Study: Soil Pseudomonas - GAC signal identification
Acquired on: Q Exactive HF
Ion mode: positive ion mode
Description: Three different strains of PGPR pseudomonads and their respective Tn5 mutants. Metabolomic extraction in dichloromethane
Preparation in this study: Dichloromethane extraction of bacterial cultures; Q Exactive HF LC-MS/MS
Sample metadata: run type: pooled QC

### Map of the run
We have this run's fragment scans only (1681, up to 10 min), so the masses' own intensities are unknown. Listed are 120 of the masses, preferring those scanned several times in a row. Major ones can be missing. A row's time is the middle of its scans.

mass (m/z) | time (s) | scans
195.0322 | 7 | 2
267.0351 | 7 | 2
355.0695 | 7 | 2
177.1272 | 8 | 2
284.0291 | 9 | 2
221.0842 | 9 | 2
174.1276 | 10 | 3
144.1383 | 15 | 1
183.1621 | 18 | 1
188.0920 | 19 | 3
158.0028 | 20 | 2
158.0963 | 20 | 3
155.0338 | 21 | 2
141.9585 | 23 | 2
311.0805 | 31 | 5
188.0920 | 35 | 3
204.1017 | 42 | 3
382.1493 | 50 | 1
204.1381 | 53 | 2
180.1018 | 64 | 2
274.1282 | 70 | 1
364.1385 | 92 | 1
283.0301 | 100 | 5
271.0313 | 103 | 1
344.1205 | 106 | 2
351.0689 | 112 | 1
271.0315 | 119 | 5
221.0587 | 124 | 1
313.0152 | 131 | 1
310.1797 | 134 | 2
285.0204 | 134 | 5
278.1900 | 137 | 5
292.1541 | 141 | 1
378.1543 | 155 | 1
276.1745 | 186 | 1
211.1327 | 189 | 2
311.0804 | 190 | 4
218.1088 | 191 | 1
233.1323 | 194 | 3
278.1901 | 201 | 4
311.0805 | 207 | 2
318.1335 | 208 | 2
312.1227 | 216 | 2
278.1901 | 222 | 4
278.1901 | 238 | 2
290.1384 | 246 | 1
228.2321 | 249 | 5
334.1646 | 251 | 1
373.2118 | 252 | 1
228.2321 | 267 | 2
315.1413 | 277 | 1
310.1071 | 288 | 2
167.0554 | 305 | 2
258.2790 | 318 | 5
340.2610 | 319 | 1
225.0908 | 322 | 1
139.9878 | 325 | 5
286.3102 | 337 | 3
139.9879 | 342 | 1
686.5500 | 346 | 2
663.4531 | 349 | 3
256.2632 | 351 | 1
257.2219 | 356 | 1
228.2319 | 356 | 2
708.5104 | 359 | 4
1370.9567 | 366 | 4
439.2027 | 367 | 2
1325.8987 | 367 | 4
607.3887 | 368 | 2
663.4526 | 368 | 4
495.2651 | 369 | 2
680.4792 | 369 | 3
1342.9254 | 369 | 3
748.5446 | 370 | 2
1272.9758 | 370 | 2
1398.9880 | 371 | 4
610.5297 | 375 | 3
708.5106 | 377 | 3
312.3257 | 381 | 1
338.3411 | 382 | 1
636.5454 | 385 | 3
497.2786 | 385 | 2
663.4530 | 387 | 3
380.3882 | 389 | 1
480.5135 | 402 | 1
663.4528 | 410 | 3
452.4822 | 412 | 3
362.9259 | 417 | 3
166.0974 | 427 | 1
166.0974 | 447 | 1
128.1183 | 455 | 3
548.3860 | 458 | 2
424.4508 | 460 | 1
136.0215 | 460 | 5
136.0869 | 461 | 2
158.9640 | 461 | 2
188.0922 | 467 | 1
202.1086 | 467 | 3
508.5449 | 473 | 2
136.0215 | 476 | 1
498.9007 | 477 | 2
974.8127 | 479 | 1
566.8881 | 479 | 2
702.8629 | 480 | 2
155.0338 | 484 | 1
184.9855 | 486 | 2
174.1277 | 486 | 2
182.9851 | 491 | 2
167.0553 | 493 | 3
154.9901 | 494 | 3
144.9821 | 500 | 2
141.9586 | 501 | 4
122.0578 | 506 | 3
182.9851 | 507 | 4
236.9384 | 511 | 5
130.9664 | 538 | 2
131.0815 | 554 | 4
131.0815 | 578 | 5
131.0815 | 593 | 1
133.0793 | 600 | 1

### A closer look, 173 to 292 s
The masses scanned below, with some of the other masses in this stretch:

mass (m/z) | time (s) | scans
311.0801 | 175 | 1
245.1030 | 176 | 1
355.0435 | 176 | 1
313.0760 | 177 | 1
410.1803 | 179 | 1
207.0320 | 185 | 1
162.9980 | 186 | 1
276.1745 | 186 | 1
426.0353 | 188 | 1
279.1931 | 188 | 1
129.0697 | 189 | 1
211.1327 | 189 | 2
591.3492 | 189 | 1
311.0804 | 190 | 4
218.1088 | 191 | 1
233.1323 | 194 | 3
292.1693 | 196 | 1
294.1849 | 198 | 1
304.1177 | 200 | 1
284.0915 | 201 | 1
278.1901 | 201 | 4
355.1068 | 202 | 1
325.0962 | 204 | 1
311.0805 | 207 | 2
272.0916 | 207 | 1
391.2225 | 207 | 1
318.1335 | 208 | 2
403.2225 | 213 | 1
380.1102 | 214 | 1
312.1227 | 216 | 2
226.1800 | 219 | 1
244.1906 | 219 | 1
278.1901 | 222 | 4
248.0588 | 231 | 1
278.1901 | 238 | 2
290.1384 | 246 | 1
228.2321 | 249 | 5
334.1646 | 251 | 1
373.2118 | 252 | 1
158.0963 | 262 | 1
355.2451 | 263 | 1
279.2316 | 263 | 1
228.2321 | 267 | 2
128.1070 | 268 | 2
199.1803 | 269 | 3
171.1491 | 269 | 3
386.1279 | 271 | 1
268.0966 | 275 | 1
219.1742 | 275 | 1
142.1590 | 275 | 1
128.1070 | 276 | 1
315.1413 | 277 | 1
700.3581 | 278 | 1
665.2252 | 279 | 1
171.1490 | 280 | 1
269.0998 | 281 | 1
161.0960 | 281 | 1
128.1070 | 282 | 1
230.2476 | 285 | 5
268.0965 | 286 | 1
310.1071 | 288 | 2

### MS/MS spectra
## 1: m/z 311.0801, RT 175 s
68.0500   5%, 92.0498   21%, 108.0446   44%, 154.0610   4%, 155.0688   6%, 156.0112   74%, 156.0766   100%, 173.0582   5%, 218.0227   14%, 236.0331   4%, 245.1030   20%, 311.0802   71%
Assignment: [M+H]+ of Sulfadimethoxine (C12H14N4O4S); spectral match. COc1cc(NS(=O)(=O)c2ccc(N)cc2)nc(OC)n1 Alternative with the same formula: Sulfadoxine (COc1ncnc(NS(=O)(=O)c2ccc(N)cc2)c1OC).
Assigned peaks: 68.0500: C4H6N+; 92.0498: C6H6N+; 108.0446: C6H6NO+; 154.0610: C6H8N3O2+; 156.0112: C6H6NO2S+; 156.0766: C6H10N3O2+; 218.0227: C6H8N3O4S+; 245.1030: C12H13N4O2+; 311.0802: C12H15N4O4S+ precursor

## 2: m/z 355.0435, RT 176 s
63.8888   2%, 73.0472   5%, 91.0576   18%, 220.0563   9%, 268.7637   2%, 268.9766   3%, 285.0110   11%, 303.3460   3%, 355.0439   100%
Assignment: Elutes with scan 1, and the two masses fit one molecule, C12H14N4O4S, as [M+H]+ there and [M+2Na-H]+ here. Without that clue: Likely siloxane background ion. (p = 0.95)

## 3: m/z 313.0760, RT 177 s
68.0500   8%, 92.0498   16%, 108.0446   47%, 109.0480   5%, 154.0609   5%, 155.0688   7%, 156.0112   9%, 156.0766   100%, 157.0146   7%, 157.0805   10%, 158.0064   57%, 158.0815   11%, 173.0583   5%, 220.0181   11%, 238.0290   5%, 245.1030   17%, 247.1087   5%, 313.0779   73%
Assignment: Low-mass fragments fit 156.0766 C6H10N3O2+, 108.0446 C6H6NO+, 92.0498 C6H6N+. Ranked ion formulas (unconfirmed): C12H14FN4O3S+, score 0.16.

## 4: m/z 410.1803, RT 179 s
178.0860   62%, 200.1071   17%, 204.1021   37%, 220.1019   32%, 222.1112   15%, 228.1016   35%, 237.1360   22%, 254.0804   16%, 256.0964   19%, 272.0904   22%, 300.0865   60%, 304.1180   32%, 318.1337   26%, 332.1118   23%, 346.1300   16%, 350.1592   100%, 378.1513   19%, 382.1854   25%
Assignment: Likely formula C20H27NO8 ([M+H]+, ion C20H28NO8+). (p = 0.83).
Assigned peaks: 178.0860: C10H12NO2+; 200.1071: C13H14NO+; 204.1021: C12H14NO2+; 228.1016: C14H14NO2+; 237.1360: C13H19NO3+•; 304.1180: C16H18NO5+; 318.1337: C17H20NO5+; 350.1592: C18H24NO6+; 382.1854: C19H28NO7+

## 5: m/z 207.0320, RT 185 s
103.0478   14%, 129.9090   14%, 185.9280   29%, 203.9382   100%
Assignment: Likely inorganic or metal-containing ion. (p = 0.65)

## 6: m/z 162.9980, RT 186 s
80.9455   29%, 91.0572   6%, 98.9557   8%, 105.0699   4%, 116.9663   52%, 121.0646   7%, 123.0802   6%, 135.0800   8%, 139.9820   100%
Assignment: Likely inorganic or metal-containing ion. (p = 0.80)

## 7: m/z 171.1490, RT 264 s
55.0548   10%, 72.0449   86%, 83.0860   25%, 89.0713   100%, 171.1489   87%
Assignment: Likely formula C9H18N2O ([M+H]+, ion C9H19N2O+). (p = 0.91).
Assigned peaks: 55.0548: C4H7+; 72.0449: C3H6NO+; 83.0860: C6H11+; 89.0713: C3H9N2O+; 171.1489: C9H19N2O+ precursor
Structure candidates for C9H18N2O [M+H]+, most likely first: 3-Cyclohexyl-1,1-dimethylurea, CN(C)C(=O)NC1CCCCC1, p=28%; none of these, p=72%

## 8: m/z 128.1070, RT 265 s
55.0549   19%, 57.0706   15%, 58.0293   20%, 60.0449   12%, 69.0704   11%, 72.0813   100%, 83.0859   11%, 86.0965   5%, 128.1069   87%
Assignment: Ion formula C7H14NO+; adduct and structure open. (p = 0.97).
Assigned peaks: 55.0549: C4H7+; 57.0706: C4H9+; 58.0293: C2H4NO+; 60.0449: C2H6NO+; 69.0704: C5H9+; 72.0813: C4H10N+; 83.0859: C6H11+; 86.0965: C5H12N+; 128.1069: C7H14NO+ precursor

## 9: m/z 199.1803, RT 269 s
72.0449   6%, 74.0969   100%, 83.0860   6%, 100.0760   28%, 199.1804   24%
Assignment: Likely formula C11H22N2O ([M+H]+, ion C11H23N2O+). (p = 0.96). Likely class: Organic carbonic acids and derivatives.
Assigned peaks: 72.0449: C3H6NO+; 74.0969: C4H12N+; 83.0860: C6H11+; 100.0760: C5H10NO+; 199.1804: C11H23N2O+ precursor
Structure candidates for C11H22N2O [M+H]+, most likely first: 3-cyclohexyl-1,1-diethylurea, CCN(CC)C(=O)NC1CCCCC1, p=20%; none of these, p=80%

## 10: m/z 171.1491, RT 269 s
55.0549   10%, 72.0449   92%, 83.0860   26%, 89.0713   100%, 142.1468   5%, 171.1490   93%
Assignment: Likely formula C9H18N2O ([M+H]+, ion C9H19N2O+). (p = 0.90).
Assigned peaks: 55.0549: C4H7+; 72.0449: C3H6NO+; 83.0860: C6H11+; 89.0713: C3H9N2O+; 171.1490: C9H19N2O+ precursor
Structure candidates for C9H18N2O [M+H]+, most likely first: 3-Cyclohexyl-1,1-dimethylurea, CN(C)C(=O)NC1CCCCC1, p=28%; none of these, p=72%

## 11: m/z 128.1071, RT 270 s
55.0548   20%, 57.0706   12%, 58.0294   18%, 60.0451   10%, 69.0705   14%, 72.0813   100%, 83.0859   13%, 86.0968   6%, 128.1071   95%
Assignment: Ion formula C7H14NO+; adduct and structure open. (p = 0.97).
Assigned peaks: 55.0548: C4H7+; 57.0706: C4H9+; 58.0294: C2H4NO+; 60.0451: C2H6NO+; 69.0705: C5H9+; 72.0813: C4H10N+; 83.0859: C6H11+; 86.0968: C5H12N+; 128.1071: C7H14NO+ precursor

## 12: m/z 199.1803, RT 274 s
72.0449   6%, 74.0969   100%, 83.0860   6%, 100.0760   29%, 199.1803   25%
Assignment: Likely formula C11H22N2O ([M+H]+, ion C11H23N2O+). (p = 0.96). Likely class: Organic carbonic acids and derivatives.
Assigned peaks: 72.0449: C3H6NO+; 74.0969: C4H12N+; 83.0860: C6H11+; 100.0760: C5H10NO+; 199.1803: C11H23N2O+ precursor
Structure candidates for C11H22N2O [M+H]+, most likely first: 3-cyclohexyl-1,1-diethylurea, CCN(CC)C(=O)NC1CCCCC1, p=20%; none of these, p=80%

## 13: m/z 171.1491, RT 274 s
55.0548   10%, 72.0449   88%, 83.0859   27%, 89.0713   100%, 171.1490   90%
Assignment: Likely formula C9H18N2O ([M+H]+, ion C9H19N2O+). (p = 0.91).
Assigned peaks: 55.0548: C4H7+; 72.0449: C3H6NO+; 83.0859: C6H11+; 89.0713: C3H9N2O+; 171.1490: C9H19N2O+ precursor
Structure candidates for C9H18N2O [M+H]+, most likely first: 3-Cyclohexyl-1,1-dimethylurea, CN(C)C(=O)NC1CCCCC1, p=28%; none of these, p=72%

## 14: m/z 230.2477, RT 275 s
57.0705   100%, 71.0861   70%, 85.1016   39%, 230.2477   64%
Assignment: Ion formula C14H32NO+; adduct and structure open. (p = 1.00).
Assigned peaks: 57.0705: C4H9+; 71.0861: C5H11+; 85.1016: C6H13+; 230.2477: C14H32NO+ precursor

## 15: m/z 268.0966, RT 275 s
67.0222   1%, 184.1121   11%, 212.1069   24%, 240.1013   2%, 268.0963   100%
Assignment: Ion formula C16H14NO3+; adduct and structure open. (p = 1.00). Likely class: Coumarins and derivatives.
Assigned peaks: 184.1121: C13H14N+; 212.1069: C14H14NO+; 240.1013: C15H14NO2+; 268.0963: C16H14NO3+ precursor

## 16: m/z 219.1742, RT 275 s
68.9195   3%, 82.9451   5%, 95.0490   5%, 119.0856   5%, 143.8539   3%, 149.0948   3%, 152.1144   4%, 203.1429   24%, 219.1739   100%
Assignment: Ion formula C15H23O+; adduct and structure open. (p = 1.00).
Assigned peaks: 95.0490: C6H7O+; 119.0856: C9H11+; 203.1429: C14H19O+; 219.1739: C15H23O+ precursor

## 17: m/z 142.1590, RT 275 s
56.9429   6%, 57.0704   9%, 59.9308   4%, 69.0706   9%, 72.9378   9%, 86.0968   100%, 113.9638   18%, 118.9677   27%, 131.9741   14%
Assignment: Ion formula C9H20N+; adduct and structure open. (p = 1.00).
Assigned peaks: 57.0704: C4H9+; 69.0706: C5H9+; 86.0968: C5H12N+

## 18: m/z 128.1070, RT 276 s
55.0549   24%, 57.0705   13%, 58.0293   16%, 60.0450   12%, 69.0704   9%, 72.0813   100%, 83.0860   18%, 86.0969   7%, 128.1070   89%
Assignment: Ion formula C7H14NO+; adduct and structure open. (p = 0.97).
Assigned peaks: 55.0549: C4H7+; 57.0705: C4H9+; 58.0293: C2H4NO+; 60.0450: C2H6NO+; 69.0704: C5H9+; 72.0813: C4H10N+; 83.0860: C6H11+; 86.0969: C5H12N+; 128.1070: C7H14NO+ precursor

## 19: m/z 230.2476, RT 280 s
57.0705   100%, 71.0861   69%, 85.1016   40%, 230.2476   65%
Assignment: Ion formula C14H32NO+; adduct and structure open. (p = 1.00).
Assigned peaks: 57.0705: C4H9+; 71.0861: C5H11+; 85.1016: C6H13+; 230.2476: C14H32NO+ precursor

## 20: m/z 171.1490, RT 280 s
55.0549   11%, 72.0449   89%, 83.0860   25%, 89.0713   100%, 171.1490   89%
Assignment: Likely formula C9H18N2O ([M+H]+, ion C9H19N2O+). (p = 0.91).
Assigned peaks: 55.0549: C4H7+; 72.0449: C3H6NO+; 83.0860: C6H11+; 89.0713: C3H9N2O+; 171.1490: C9H19N2O+ precursor
Structure candidates for C9H18N2O [M+H]+, most likely first: 3-Cyclohexyl-1,1-dimethylurea, CN(C)C(=O)NC1CCCCC1, p=28%; none of these, p=72%

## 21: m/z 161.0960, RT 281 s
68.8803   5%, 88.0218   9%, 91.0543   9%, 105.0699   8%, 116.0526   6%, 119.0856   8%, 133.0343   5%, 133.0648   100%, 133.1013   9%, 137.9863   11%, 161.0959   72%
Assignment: Ion formula C11H13O+; adduct and structure open. (p = 1.00).
Assigned peaks: 91.0543: C7H7+; 105.0699: C8H9+; 119.0856: C9H11+; 133.0648: C9H9O+; 133.1013: C10H13+; 161.0959: C11H13O+ precursor
Structure candidates for C11H14O2 [M+H-H2O]+, most likely first: 3-(4-ethylphenyl)propanoic Acid, CCc1ccc(CCC(=O)O)cc1, p=12%; Ethyl 3-phenylpropionate, CCOC(=O)CCc1ccccc1, p=6%; none of these, p=82%

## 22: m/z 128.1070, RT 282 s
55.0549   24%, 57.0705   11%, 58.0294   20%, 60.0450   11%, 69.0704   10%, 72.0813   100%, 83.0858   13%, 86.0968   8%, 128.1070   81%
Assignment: Ion formula C7H14NO+; adduct and structure open. (p = 0.97).
Assigned peaks: 55.0549: C4H7+; 57.0705: C4H9+; 58.0294: C2H4NO+; 60.0450: C2H6NO+; 69.0704: C5H9+; 72.0813: C4H10N+; 83.0858: C6H11+; 86.0968: C5H12N+; 128.1070: C7H14NO+ precursor

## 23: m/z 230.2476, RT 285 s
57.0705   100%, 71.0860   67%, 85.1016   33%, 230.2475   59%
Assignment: Ion formula C14H32NO+; adduct and structure open. (p = 1.00).
Assigned peaks: 57.0705: C4H9+; 71.0860: C5H11+; 85.1016: C6H13+; 230.2475: C14H32NO+ precursor

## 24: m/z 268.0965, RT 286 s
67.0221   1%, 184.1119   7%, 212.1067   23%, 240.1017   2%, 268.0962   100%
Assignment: Ion formula C16H14NO3+; adduct and structure open. (p = 1.00). Likely class: Coumarins and derivatives.
Assigned peaks: 184.1119: C13H14N+; 212.1067: C14H14NO+; 240.1017: C15H14NO2+; 268.0962: C16H14NO3+ precursor

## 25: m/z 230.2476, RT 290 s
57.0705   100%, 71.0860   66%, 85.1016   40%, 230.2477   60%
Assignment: Ion formula C14H32NO+; adduct and structure open. (p = 1.00).
Assigned peaks: 57.0705: C4H9+; 71.0860: C5H11+; 85.1016: C6H13+; 230.2477: C14H32NO+ precursor

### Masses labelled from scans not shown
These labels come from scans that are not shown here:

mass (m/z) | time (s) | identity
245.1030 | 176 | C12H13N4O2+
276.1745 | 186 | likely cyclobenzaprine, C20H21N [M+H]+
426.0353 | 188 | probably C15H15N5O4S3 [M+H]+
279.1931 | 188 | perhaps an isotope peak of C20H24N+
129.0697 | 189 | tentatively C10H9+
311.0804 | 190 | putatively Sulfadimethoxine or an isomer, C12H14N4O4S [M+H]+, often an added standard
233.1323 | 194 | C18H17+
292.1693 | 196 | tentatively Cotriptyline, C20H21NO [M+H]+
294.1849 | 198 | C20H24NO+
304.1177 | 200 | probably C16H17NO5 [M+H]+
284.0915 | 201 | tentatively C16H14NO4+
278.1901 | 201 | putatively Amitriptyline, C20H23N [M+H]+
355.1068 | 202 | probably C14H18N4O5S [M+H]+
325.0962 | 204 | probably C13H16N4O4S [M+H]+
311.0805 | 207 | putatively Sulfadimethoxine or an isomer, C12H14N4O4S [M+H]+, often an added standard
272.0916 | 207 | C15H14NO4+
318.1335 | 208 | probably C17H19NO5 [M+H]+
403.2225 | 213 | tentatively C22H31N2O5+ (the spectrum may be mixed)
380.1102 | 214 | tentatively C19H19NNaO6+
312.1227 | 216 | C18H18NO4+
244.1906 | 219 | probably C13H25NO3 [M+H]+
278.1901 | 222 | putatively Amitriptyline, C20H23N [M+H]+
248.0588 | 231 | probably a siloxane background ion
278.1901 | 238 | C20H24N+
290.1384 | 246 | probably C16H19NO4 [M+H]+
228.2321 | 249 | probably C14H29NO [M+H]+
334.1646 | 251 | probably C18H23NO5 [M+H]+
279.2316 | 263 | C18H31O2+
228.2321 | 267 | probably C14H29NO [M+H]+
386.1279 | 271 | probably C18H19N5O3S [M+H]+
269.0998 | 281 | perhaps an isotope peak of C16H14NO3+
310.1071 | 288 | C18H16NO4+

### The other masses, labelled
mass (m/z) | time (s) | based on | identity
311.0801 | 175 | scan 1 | putatively Sulfadimethoxine or an isomer, C12H14N4O4S [M+H]+, often an added standard
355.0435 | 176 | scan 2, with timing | probably [M+2Na-H]+ of the molecule that gives 311.0801 (putatively Sulfadimethoxine or an isomer), often an added standard
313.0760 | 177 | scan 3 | unknown
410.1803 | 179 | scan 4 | probably C20H27NO8 [M+H]+
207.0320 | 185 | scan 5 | probably an inorganic or metal-containing ion
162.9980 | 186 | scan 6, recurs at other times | probably an inorganic or metal-containing ion (perhaps background, or a peak's tail)
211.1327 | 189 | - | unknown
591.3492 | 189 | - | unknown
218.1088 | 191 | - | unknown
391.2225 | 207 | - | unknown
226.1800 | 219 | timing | probably [M+H-H2O]+ of the molecule that gives 244.1906 (C13H25NO3)
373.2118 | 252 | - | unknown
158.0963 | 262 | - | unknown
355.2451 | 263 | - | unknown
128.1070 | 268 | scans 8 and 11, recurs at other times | C7H14NO+ (perhaps background, or a peak's tail)
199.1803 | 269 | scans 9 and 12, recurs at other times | probably C11H22N2O [M+H]+ (perhaps background, or a peak's tail)
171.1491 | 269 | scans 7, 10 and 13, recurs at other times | probably C9H18N2O [M+H]+ (perhaps background, or a peak's tail)
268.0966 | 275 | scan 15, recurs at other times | C16H14NO3+ (perhaps background, or a peak's tail)
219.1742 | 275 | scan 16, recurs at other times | C15H23O+ (perhaps background, or a peak's tail)
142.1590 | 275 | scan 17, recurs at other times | C9H20N+ (perhaps background, or a peak's tail)
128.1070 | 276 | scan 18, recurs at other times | C7H14NO+ (perhaps background, or a peak's tail)
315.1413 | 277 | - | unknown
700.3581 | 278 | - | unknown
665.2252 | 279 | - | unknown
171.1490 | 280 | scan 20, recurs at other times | probably C9H18N2O [M+H]+ (perhaps background, or a peak's tail)
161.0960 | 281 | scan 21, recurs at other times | C11H13O+ (perhaps background, or a peak's tail)
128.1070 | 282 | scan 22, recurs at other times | C7H14NO+ (perhaps background, or a peak's tail)
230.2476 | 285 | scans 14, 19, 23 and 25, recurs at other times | C14H32NO+ (perhaps background, or a peak's tail)
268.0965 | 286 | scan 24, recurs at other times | C16H14NO3+ (perhaps background, or a peak's tail)

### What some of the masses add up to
- At 175 s, 2 masses probably come from one molecule, putatively Sulfadimethoxine or an isomer (C12H14N4O4S), often an added standard: 311.0801 [M+H]+ and 355.0435 [M+2Na-H]+.
- At 219 s, 2 masses probably come from one molecule, C13H25NO3: 244.1906 [M+H]+ and 226.1800 [M+H-H2O]+.